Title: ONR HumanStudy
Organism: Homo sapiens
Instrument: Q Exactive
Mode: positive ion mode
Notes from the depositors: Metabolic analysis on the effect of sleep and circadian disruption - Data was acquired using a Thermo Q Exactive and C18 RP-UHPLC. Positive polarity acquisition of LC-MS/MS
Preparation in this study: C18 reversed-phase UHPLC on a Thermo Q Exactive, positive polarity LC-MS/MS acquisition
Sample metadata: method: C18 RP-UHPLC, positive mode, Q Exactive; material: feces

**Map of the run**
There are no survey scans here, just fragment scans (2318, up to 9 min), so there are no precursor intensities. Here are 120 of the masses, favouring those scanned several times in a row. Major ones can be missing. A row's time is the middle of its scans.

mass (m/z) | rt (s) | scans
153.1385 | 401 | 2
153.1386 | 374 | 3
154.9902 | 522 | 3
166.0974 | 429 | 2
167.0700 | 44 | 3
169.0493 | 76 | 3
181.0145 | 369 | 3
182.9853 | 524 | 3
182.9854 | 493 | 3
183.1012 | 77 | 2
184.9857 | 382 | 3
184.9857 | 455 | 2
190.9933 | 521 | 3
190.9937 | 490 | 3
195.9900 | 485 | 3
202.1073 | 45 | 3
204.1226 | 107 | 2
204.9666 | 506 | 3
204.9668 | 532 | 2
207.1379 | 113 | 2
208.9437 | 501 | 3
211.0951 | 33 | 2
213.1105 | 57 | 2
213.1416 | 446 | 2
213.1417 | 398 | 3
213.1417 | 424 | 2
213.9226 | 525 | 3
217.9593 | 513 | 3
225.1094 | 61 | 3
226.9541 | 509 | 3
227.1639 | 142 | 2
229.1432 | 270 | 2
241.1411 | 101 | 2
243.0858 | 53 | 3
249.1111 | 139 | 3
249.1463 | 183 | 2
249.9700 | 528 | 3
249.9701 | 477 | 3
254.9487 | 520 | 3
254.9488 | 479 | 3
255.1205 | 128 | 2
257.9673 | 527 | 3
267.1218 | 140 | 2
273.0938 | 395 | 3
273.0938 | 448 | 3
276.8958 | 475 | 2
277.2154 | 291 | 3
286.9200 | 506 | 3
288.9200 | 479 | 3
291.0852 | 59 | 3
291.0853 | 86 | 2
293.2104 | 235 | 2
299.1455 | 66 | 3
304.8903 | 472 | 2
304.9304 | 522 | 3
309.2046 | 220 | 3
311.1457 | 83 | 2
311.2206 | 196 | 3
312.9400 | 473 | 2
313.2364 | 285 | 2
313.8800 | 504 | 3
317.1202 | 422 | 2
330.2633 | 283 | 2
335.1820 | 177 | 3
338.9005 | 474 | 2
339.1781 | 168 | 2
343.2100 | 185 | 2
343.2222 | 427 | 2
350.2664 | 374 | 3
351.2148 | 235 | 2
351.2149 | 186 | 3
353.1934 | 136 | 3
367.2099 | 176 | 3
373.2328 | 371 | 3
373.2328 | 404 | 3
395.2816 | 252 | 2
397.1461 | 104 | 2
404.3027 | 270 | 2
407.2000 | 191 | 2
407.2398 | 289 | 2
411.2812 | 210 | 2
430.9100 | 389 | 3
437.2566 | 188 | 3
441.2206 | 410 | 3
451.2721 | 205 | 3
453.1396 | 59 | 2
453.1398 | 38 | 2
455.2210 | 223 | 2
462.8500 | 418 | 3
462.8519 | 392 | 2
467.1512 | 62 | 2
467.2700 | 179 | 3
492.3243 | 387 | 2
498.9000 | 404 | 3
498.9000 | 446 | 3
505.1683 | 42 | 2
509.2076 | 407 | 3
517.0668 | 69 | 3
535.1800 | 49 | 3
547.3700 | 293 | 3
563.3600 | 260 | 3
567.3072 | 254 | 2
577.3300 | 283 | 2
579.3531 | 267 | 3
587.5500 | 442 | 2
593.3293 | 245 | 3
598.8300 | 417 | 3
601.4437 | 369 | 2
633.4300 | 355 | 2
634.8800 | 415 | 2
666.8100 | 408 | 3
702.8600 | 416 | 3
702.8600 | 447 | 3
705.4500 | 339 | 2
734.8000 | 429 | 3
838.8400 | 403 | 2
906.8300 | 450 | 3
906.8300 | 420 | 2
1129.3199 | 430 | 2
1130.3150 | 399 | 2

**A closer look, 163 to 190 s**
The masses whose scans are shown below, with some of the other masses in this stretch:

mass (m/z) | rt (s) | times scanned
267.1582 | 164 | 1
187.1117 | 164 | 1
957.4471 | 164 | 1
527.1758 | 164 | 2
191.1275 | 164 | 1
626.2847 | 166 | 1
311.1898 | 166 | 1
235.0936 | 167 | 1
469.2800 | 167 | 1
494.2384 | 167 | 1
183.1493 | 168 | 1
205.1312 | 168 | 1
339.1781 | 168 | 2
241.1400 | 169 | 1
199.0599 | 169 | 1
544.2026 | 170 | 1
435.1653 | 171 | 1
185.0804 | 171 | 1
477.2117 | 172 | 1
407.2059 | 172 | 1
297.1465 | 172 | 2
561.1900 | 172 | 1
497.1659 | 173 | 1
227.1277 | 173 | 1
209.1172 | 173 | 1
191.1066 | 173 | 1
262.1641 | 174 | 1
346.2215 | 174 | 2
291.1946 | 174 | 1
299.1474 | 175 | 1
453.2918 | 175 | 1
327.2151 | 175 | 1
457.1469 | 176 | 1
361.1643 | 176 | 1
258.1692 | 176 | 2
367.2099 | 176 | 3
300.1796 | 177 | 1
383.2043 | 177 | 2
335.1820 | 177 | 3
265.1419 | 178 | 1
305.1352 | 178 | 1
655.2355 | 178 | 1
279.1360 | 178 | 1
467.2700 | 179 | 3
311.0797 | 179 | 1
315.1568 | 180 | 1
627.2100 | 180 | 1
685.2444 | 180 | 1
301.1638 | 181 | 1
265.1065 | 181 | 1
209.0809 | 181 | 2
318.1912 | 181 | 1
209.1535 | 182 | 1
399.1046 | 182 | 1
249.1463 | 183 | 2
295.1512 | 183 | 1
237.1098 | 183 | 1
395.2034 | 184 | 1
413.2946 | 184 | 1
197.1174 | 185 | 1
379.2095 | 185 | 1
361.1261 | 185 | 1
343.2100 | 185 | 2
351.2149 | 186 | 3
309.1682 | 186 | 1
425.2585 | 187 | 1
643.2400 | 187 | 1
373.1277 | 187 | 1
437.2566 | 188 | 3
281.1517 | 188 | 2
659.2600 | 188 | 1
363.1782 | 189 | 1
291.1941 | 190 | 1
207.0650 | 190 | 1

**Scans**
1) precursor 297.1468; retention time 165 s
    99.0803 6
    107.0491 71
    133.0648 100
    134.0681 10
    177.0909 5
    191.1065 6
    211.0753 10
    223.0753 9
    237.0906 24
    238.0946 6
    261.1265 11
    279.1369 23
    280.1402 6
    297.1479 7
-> Composition C19H21O3+; not identified further.
Peaks:
99.0803 C6H11O+ (loss of C13H10O2)
107.0491 C7H7O+ (loss of C12H14O2)
133.0648 C9H9O+ (loss of C10H12O2)
177.0909 C11H13O2+ (loss of C8H8O)
191.1065 C12H15O2+ (loss of C7H6O)
211.0753 C14H11O2+ (loss of C5H10O)
223.0753 C15H11O2+ (loss of C4H10O)
237.0906 C16H13O2+ (loss of C3H8O)
261.1265 C19H17O+ (loss of 2 H2O)
279.1369 C19H19O2+ (loss of H2O)
297.1479 C19H21O3+ (precursor)

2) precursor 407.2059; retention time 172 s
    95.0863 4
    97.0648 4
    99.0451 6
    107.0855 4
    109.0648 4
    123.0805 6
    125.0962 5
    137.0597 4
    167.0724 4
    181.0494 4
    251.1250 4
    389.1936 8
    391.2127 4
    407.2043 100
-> C20H32NaO7+; most likely C20H32O7 as [M+Na]+. No structure assigned.
Peaks:
95.0863 C7H11+
97.0648 C6H9O+
99.0451 C5H7O2+
107.0855 C8H11+
109.0648 C7H9O+
137.0597 C8H9O2+
181.0494 C9H9O4+
251.1250 C12H20NaO4+ (loss of C8H12O3)
389.1936 C20H30NaO6+ (loss of H2O)
407.2043 C20H32NaO7+ (precursor)

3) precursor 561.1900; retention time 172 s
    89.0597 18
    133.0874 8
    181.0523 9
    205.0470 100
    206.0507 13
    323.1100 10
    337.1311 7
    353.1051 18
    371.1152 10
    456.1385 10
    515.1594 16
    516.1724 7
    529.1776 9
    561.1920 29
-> Low-mass fragments fit 89.0597 C4H9O2+. Possible markers: 89.0597 (polyethylene glycol unit).

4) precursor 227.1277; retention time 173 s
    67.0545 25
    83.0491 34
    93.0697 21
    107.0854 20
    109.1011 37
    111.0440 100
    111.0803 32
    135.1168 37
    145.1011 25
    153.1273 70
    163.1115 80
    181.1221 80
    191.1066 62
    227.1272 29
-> Composition C12H19O4+; not identified further. May be an in-source fragment.
Peaks:
67.0545 C5H7+ (loss of C7H12O4)
83.0491 C5H7O+ (loss of C7H12O3)
93.0697 C7H9+ (loss of C5H10O4)
107.0854 C8H11+ (loss of C4H8O4)
109.1011 C8H13+ (loss of C4H6O4)
111.0440 C6H7O2+ (loss of C6H12O2)
111.0803 C7H11O+ (loss of C5H8O3)
135.1168 C10H15+ (loss of C2H4O4)
145.1011 C11H13+
153.1273 C10H17O+ (loss of C2H2O3)
163.1115 C11H15O+ (loss of CH2O2 + H2O)
181.1221 C11H17O2+ (loss of CH2O2)
191.1066 C12H15O2+ (loss of 2 H2O)
227.1272 C12H19O4+ (precursor)

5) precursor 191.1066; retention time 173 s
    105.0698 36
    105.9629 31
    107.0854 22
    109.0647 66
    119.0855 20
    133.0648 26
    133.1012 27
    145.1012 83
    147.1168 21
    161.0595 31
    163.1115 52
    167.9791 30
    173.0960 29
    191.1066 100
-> Composition C12H15O2+; not identified further.
Peaks:
105.0698 C8H9+ (loss of C4H6O2)
107.0854 C8H11+ (loss of C4H4O2)
109.0647 C7H9O+ (loss of C5H6O)
119.0855 C9H11+ (loss of C3H4O2)
133.0648 C9H9O+ (loss of C3H6O)
133.1012 C10H13+ (loss of C2H2O2)
145.1012 C11H13+ (loss of CH2O2)
147.1168 C11H15+ (loss of CO2)
161.0595 C10H9O2+ (loss of C2H6)
163.1115 C11H15O+ (loss of CO)
173.0960 C12H13O+ (loss of H2O)
191.1066 C12H15O2+ (precursor)

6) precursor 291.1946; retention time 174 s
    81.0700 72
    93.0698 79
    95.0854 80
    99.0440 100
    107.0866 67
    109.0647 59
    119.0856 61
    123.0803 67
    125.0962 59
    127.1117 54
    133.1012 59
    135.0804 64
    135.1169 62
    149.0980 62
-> Formula candidates: C18H27O3+, score 0.65. If C18H27O3+: peaks explained: 135.1169 C10H15+, 135.0804 C9H11O+, 133.1012 C10H13+, 127.1117 C8H15O+, 119.0856 C9H11+, 109.0647 C7H9O+, 107.0866 C8H11+, 99.0440 C5H7O2+, 95.0854 C7H11+, 93.0698 C7H9+, 81.0700 C6H9+. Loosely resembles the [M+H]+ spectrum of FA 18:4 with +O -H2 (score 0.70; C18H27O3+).

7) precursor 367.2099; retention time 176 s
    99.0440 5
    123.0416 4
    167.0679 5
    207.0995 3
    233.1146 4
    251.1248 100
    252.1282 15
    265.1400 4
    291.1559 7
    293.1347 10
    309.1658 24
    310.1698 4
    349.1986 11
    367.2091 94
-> C18H32NaO6+; most likely C18H32O6 as [M+Na]+. No structure assigned. Another ion of the same compound would help confirm this.
Peaks:
99.0440 C5H7O2+
123.0416 C5H8NaO2+
167.0679 C7H12NaO3+
233.1146 C12H18NaO3+ (loss of C6H14O3)
251.1248 C12H20NaO4+ (loss of C6H12O2)
265.1400 C13H22NaO4+ (loss of C5H10O2)
291.1559 C15H24NaO4+ (loss of C3H8O2)
293.1347 C14H22NaO5+ (loss of C4H10O)
309.1658 C15H26NaO5+ (loss of C3H6O)
349.1986 C18H30NaO5+ (loss of H2O)
367.2091 C18H32NaO6+ (precursor)

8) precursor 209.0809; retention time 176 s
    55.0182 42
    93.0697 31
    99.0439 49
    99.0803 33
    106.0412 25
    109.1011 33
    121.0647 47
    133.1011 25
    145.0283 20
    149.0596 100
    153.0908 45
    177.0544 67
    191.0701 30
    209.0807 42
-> Composition C11H13O4+; not identified further.
Peaks:
55.0182 C3H3O+ (loss of C8H10O3)
93.0697 C7H9+ (loss of C4H4O4)
99.0439 C5H7O2+ (loss of C6H6O2)
106.0412 C7H6O+•
109.1011 C8H13+ (loss of C3O4)
121.0647 C8H9O+ (loss of C3H4O3)
145.0283 C9H5O2+
149.0596 C9H9O2+ (loss of C2H4O2)
153.0908 C9H13O2+ (loss of C2O2)
177.0544 C10H9O3+ (loss of CH4O)
191.0701 C11H11O3+ (loss of H2O)
209.0807 C11H13O4+ (precursor)

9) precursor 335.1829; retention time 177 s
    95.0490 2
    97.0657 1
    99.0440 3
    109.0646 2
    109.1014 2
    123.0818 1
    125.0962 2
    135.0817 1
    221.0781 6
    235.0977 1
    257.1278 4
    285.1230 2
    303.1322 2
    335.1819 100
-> C17H28NaO5+; most likely C17H28O5 as [M+Na]+. No structure assigned. This scan alone may not settle the call.
Peaks:
95.0490 C6H7O+
97.0657 C6H9O+
99.0440 C5H7O2+
109.0646 C7H9O+
109.1014 C8H13+
221.0781 C10H14NaO4+ (loss of C7H14O)
335.1819 C17H28NaO5+ (precursor)

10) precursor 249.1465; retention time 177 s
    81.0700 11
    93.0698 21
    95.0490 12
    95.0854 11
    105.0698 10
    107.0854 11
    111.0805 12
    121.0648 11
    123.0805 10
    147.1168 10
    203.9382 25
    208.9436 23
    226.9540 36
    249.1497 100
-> Composition C15H21O3+; not identified further.

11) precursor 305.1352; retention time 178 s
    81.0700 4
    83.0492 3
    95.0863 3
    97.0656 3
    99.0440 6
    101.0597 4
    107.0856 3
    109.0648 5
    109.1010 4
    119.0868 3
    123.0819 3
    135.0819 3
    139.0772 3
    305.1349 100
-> C15H22NaO5+; most likely C15H22O5 as [M+Na]+. No structure assigned.
Peaks:
81.0700 C6H9+
83.0492 C5H7O+
95.0863 C7H11+
97.0656 C6H9O+
99.0440 C5H7O2+
101.0597 C5H9O2+
107.0856 C8H11+ (loss of C7H11NaO5)
109.0648 C7H9O+ (loss of C8H13NaO4)
109.1010 C8H13+ (loss of C7H9NaO5)
305.1349 C15H22NaO5+ (precursor)

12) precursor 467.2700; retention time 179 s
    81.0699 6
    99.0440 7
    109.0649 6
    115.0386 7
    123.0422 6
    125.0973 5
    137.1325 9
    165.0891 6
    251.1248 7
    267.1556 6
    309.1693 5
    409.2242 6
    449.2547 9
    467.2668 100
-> Low-mass fragments fit 137.1325 C10H17+, 115.0386 C5H7O3+, 81.0699 C6H9+.

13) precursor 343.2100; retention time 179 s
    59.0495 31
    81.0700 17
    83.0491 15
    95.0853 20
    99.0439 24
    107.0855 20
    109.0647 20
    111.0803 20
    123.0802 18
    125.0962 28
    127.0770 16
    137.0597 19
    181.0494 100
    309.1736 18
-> C18H31O6+; most likely C18H30O6 as [M+H]+. No structure assigned.
Peaks:
59.0495 C3H7O+
81.0700 C6H9+
83.0491 C5H7O+
95.0853 C7H11+
99.0439 C5H7O2+
107.0855 C8H11+
109.0647 C7H9O+
111.0803 C7H11O+
137.0597 C8H9O2+
181.0494 C9H9O4+

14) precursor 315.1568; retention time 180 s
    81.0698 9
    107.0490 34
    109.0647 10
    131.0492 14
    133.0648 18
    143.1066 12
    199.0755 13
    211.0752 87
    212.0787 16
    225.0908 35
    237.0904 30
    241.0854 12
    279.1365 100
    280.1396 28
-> C19H23O4+; most likely C19H22O4 as [M+H]+. No structure assigned.
Peaks:
81.0698 C6H9+
107.0490 C7H7O+
109.0647 C7H9O+
131.0492 C9H7O+ (loss of C10H16O3)
133.0648 C9H9O+ (loss of C10H14O3)
143.1066 C8H15O2+ (loss of C11H8O2)
199.0755 C13H11O2+ (loss of C6H12O2)
211.0752 C14H11O2+ (loss of C5H12O2)
225.0908 C15H13O2+ (loss of C4H10O2)
237.0904 C16H13O2+
241.0854 C15H13O3+ (loss of C4H10O)
279.1365 C19H19O2+ (loss of 2 H2O)
Possible structures for C19H22O4 [M+H]+ (probability):
Oc1ccc2cc1Oc1ccc(cc1)CCC(O)CC(O)CC2 (30%)
Oc1ccc2cc1Oc1ccc(cc1)CCCCC(O)C(O)C2 (in silico) (5%)
not listed (65%)

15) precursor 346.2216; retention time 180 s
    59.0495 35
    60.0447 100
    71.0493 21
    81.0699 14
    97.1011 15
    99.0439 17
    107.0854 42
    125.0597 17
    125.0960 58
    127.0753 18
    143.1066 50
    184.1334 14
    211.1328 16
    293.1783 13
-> Best ion formula, uncertain: C17H32NO6+.
Peaks:
59.0495 C3H7O+
71.0493 C4H7O+
81.0699 C6H9+
97.1011 C7H13+
99.0439 C5H7O2+
107.0854 C8H11+
125.0597 C7H9O2+
127.0753 C7H11O2+
143.1066 C8H15O2+
184.1334 C10H18NO2+ (loss of C7H14O4)
211.1328 C12H19O3+ (loss of C5H13NO3)

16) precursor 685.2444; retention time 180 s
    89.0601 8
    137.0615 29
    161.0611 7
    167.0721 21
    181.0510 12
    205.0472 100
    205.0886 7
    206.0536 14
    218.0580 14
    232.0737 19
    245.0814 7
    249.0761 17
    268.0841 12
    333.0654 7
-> Low-mass fragments fit 89.0601 C4H9O2+.

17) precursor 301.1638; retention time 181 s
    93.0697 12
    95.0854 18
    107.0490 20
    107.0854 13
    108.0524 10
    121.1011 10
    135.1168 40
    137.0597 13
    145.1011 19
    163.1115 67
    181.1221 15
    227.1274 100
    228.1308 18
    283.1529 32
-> C15H25O6+; most likely C15H24O6 as [M+H]+. No structure assigned.
Peaks:
93.0697 C7H9+
95.0854 C7H11+
107.0490 C7H7O+ (loss of C8H18O5)
107.0854 C8H11+ (loss of C7H14O6)
135.1168 C10H15+ (loss of C5H10O6)
137.0597 C8H9O2+ (loss of C7H16O4)
145.1011 C11H13+
163.1115 C11H15O+ (loss of C4H10O5)
181.1221 C11H17O2+ (loss of C4H8O4)
227.1274 C12H19O4+ (loss of C3H6O2)
283.1529 C15H23O5+ (loss of H2O)

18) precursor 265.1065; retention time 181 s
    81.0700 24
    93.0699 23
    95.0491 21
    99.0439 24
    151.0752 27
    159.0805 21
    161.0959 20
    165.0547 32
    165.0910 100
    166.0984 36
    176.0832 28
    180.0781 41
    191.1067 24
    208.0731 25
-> C14H17O5+; most likely C14H16O5 as [M+H]+. No structure assigned.
Peaks:
81.0700 C6H9+ (loss of C8H8O5)
93.0699 C7H9+ (loss of C7H8O5)
95.0491 C6H7O+ (loss of C8H10O4)
99.0439 C5H7O2+ (loss of C9H10O3)
151.0752 C9H11O2+ (loss of C5H6O3)
159.0805 C11H11O+ (loss of C3H6O4)
161.0959 C11H13O+ (loss of C3H4O4)
165.0547 C9H9O3+ (loss of C5H8O2)
165.0910 C10H13O2+ (loss of C4H4O3)
166.0984 C10H14O2+•
176.0832 C11H12O2+•
180.0781 C10H12O3+•
191.1067 C12H15O2+ (loss of C2H2O3)
208.0731 C11H12O4+•

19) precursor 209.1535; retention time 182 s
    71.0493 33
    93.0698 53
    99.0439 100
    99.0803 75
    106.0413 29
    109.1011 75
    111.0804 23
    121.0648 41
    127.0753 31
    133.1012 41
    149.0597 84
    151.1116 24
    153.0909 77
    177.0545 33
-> C13H21O2+; most likely C13H20O2 as [M+H]+. No structure assigned.
Peaks:
71.0493 C4H7O+ (loss of C9H14O)
93.0698 C7H9+ (loss of C6H12O2)
99.0439 C5H7O2+ (loss of C8H14)
99.0803 C6H11O+ (loss of C7H10O)
106.0413 C7H6O+•
109.1011 C8H13+ (loss of C5H8O2)
111.0804 C7H11O+ (loss of C6H10O)
121.0648 C8H9O+ (loss of C5H12O)
127.0753 C7H11O2+ (loss of C6H10)
133.1012 C10H13+ (loss of C3H8O2)
151.1116 C10H15O+ (loss of C3H6O)
153.0909 C9H13O2+ (loss of C4H8)

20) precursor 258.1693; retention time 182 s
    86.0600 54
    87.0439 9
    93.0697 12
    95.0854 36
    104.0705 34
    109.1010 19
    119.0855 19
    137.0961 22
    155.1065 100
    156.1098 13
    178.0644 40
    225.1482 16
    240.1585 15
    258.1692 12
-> C13H24NO4+; most likely C13H23NO4 as [M+H]+. No structure assigned.
Peaks:
86.0600 C4H8NO+ (loss of C9H16O3)
87.0439 C4H7O2+ (loss of C9H17NO2)
93.0697 C7H9+ (loss of C6H15NO4)
95.0854 C7H11+ (loss of C6H13NO4)
104.0705 C4H10NO2+ (loss of C9H14O2)
109.1010 C8H13+ (loss of C5H11NO4)
119.0855 C9H11+
137.0961 C9H13O+ (loss of C4H11NO3)
155.1065 C9H15O2+ (loss of C4H9NO2)
240.1585 C13H22NO3+ (loss of H2O)
258.1692 C13H24NO4+ (precursor)

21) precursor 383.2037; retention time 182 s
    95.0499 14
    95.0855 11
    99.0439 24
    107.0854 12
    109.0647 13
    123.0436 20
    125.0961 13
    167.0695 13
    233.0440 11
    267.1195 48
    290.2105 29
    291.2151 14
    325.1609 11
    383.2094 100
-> Best ion formula, uncertain: C20H31O7+. This scan alone may not settle the call.
Peaks:
95.0499 C6H7O+
95.0855 C7H11+
99.0439 C5H7O2+
107.0854 C8H11+
109.0647 C7H9O+
123.0436 C7H7O2+
167.0695 C9H11O3+
383.2094 C20H31O7+ (precursor)

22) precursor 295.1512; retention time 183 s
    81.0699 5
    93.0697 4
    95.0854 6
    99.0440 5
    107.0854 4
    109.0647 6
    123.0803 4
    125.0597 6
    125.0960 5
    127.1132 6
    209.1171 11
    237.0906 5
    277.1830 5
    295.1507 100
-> Likely inorganic or metal-containing ion. This scan alone may not settle the call.

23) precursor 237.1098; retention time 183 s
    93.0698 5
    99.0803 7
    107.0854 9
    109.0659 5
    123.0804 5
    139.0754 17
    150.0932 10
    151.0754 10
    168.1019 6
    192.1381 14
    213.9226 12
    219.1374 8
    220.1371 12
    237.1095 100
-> Composition C11H18NaO4+; not identified further. Another ion of the same compound would help confirm this.

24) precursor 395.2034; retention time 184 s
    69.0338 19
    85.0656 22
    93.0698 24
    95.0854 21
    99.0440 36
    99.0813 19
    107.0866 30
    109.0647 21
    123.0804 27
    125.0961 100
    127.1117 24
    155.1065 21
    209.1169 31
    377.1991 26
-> Low-mass fragments fit 107.0866 C8H11+, 99.0813 C6H11O+, 95.0854 C7H11+, 93.0698 C7H9+, 85.0656 C5H9O+. Formula candidates: C21H31O7+, score 0.11. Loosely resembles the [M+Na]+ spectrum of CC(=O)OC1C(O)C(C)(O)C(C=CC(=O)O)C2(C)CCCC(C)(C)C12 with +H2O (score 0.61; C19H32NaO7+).

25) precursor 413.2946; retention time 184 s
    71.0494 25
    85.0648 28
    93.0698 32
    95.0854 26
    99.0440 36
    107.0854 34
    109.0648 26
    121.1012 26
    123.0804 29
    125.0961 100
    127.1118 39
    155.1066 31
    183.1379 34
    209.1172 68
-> Low-mass fragments fit 107.0854 C8H11+, 95.0854 C7H11+, 93.0698 C7H9+.

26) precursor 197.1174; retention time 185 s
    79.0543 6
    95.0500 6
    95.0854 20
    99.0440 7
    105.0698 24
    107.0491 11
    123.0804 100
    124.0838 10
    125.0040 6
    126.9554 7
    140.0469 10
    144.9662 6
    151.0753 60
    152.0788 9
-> Composition C11H17O3+; not identified further.
Peaks:
79.0543 C6H7+ (loss of C5H10O3)
95.0500 C6H7O+ (loss of C5H10O2)
95.0854 C7H11+ (loss of C4H6O3)
99.0440 C5H7O2+ (loss of C6H10O)
105.0698 C8H9+ (loss of C3H8O3)
107.0491 C7H7O+ (loss of C4H10O2)
151.0753 C9H11O2+ (loss of C2H6O)

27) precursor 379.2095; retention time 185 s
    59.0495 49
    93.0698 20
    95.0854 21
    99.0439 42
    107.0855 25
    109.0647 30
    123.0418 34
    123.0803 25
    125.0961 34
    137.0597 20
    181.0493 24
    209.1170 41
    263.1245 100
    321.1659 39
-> Low-mass fragments fit 107.0855 C8H11+, 95.0854 C7H11+, 93.0698 C7H9+, 59.0495 C3H7O+. Formula candidates: C19H32NaO6+, score 0.10.

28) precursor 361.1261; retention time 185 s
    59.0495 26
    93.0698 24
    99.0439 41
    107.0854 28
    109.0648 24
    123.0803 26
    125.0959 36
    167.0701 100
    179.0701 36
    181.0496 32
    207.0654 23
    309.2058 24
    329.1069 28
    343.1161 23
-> C19H21O7+; most likely C19H20O7 as [M+H]+. No structure assigned. This scan alone may not settle the call.
Peaks:
59.0495 C3H7O+
93.0698 C7H9+
99.0439 C5H7O2+
107.0854 C8H11+
109.0648 C7H9O+
167.0701 C9H11O3+ (loss of C10H10O4)
179.0701 C10H11O3+ (loss of C9H10O4)
181.0496 C9H9O4+ (loss of C10H12O3)
207.0654 C11H11O4+ (loss of C8H10O3)
343.1161 C19H19O6+ (loss of H2O)
Possible structures for C19H20O7 [M+H]+ (probability):
COc1cc(C2Oc3c(OC)cc(C=O)cc3C2CO)cc(OC)c1O (12%)
not listed (88%)

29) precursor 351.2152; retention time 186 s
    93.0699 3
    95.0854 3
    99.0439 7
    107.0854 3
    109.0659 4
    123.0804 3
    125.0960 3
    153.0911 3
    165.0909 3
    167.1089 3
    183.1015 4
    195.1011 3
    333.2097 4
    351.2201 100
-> Low-mass fragments fit 109.0659 C7H9O+, 107.0854 C8H11+, 95.0854 C7H11+, 93.0699 C7H9+.

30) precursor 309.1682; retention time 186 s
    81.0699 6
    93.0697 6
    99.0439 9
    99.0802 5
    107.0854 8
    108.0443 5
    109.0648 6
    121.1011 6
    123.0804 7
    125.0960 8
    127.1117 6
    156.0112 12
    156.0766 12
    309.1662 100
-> Low-mass fragments fit 107.0854 C8H11+, 93.0697 C7H9+, 81.0699 C6H9+.

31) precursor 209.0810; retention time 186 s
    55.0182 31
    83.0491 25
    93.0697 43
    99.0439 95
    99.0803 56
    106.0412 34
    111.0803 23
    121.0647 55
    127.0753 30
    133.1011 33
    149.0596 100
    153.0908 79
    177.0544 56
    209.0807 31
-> Composition C11H13O4+; not identified further.
Peaks:
55.0182 C3H3O+ (loss of C8H10O3)
83.0491 C5H7O+ (loss of C6H6O3)
93.0697 C7H9+ (loss of C4H4O4)
99.0439 C5H7O2+ (loss of C6H6O2)
106.0412 C7H6O+•
111.0803 C7H11O+ (loss of C4H2O3)
121.0647 C8H9O+ (loss of C3H4O3)
127.0753 C7H11O2+ (loss of C4H2O2)
149.0596 C9H9O2+ (loss of C2H4O2)
153.0908 C9H13O2+ (loss of C2O2)
177.0544 C10H9O3+ (loss of CH4O)
209.0807 C11H13O4+ (precursor)

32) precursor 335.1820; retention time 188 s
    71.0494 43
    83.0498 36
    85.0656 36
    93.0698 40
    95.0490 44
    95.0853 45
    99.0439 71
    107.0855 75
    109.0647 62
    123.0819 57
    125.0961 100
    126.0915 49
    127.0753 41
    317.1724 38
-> Losses from the precursor: H2O to 317.1724. Low-mass fragments fit 107.0855 C8H11+, 95.0853 C7H11+, 93.0698 C7H9+, 85.0656 C5H9O+, 83.0498 C5H7O+.

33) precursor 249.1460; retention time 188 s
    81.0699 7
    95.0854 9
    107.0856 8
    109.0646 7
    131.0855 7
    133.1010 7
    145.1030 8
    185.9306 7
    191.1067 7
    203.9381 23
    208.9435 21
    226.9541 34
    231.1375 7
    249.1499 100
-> Composition C15H21O3+; not identified further.

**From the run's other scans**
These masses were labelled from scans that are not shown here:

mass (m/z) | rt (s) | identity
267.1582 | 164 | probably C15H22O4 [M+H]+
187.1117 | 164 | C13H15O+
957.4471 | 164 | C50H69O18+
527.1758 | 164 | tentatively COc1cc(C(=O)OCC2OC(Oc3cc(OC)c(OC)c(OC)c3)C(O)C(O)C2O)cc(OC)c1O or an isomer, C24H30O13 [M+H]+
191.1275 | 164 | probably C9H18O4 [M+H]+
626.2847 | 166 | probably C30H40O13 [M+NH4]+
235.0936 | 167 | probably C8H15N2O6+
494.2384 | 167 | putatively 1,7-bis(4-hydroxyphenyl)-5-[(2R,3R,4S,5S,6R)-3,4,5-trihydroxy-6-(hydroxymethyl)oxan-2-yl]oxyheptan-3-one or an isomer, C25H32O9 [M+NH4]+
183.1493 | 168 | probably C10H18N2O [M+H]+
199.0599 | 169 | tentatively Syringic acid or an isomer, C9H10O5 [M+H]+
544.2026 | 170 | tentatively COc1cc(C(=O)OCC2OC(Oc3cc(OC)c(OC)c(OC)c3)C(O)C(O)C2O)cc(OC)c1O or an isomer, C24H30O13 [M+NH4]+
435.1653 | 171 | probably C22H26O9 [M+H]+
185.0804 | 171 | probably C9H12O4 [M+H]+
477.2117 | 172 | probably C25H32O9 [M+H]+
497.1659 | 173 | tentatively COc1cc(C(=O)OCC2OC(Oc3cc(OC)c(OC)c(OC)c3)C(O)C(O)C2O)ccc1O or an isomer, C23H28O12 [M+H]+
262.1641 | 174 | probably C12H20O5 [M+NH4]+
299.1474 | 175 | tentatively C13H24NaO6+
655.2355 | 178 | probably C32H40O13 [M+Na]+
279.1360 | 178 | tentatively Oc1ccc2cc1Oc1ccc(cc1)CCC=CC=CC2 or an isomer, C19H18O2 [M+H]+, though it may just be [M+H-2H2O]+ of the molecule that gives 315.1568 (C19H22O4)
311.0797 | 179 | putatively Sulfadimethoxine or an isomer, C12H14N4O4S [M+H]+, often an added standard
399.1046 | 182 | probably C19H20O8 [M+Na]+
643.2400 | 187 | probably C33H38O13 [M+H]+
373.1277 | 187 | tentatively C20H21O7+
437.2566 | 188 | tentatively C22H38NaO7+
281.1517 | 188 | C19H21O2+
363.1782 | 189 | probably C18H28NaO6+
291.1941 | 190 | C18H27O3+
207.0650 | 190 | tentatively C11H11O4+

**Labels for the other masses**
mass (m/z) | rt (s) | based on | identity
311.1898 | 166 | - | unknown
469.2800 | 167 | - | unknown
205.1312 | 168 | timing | probably [M+Na]+ of the molecule that gives 183.1493 (C10H18N2O)
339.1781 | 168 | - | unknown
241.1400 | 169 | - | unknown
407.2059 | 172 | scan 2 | probably C20H32O7 [M+Na]+
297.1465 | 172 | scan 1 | C19H21O3+
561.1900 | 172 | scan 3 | unknown
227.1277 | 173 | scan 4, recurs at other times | C12H19O4+ (perhaps background, or a peak's tail)
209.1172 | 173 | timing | probably [M+H-2H2O]+ of the molecule that gives 262.1641 (C12H20O5)
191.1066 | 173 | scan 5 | C12H15O2+
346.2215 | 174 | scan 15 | tentatively C17H32NO6+
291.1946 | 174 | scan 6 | unknown
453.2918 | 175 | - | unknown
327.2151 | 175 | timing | probably [M+H-H2O]+ of the molecule that gives 367.2099 (C18H32O6)
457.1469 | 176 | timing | probably [M+Na]+ of the molecule that gives 435.1653 (C22H26O9)
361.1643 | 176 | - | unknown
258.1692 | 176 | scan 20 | probably C13H23NO4 [M+H]+
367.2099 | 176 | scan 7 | probably C18H32O6 [M+Na]+
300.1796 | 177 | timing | probably [M+NH4]+ of the molecule that gives 305.1352 (C15H22O5)
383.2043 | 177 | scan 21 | tentatively C20H31O7+
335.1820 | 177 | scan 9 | probably C17H28O5 [M+Na]+
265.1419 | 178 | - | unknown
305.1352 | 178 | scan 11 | probably C15H22O5 [M+Na]+
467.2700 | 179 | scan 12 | unknown
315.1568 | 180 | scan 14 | probably C19H22O4 [M+H]+
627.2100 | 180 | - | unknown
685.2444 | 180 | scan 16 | unknown
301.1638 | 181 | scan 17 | probably C15H24O6 [M+H]+
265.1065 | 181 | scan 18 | probably C14H16O5 [M+H]+
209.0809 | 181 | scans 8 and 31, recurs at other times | C11H13O4+ (perhaps background, or a peak's tail)
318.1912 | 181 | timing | probably [M+NH4]+ of the molecule that gives 301.1638 (C15H24O6)
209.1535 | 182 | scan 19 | probably C13H20O2 [M+H]+
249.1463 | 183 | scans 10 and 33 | probably C15H21O3+
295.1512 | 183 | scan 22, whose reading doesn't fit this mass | unknown
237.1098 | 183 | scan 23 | probably C11H18NaO4+
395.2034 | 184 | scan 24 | unknown
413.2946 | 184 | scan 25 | unknown
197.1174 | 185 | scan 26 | C11H17O3+
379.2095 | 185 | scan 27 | unknown
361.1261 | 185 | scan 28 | probably C19H20O7 [M+H]+
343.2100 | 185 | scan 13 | probably C18H30O6 [M+H]+
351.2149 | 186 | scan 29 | unknown
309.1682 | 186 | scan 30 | unknown
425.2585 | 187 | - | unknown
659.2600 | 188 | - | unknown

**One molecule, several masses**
- At 168 s, 2 masses probably come from one molecule, C10H18N2O: 183.1493 [M+H]+ and 205.1312 [M+Na]+.
- At 171 s, 2 masses probably come from one molecule, C22H26O9: 435.1653 [M+H]+ and 457.1469 [M+Na]+.
- At 174 s, 2 masses probably come from one molecule, C12H20O5: 262.1641 [M+NH4]+ and 209.1172 [M+H-2H2O]+.
- At 176 s, 2 masses probably come from one molecule, C18H32O6: 367.2099 [M+Na]+ and 327.2151 [M+H-H2O]+.
- At 178 s, 2 masses probably come from one molecule, C15H22O5: 305.1352 [M+Na]+ and 300.1796 [M+NH4]+.
- At 181 s, 2 masses probably come from one molecule, C15H24O6: 301.1638 [M+H]+ and 318.1912 [M+NH4]+.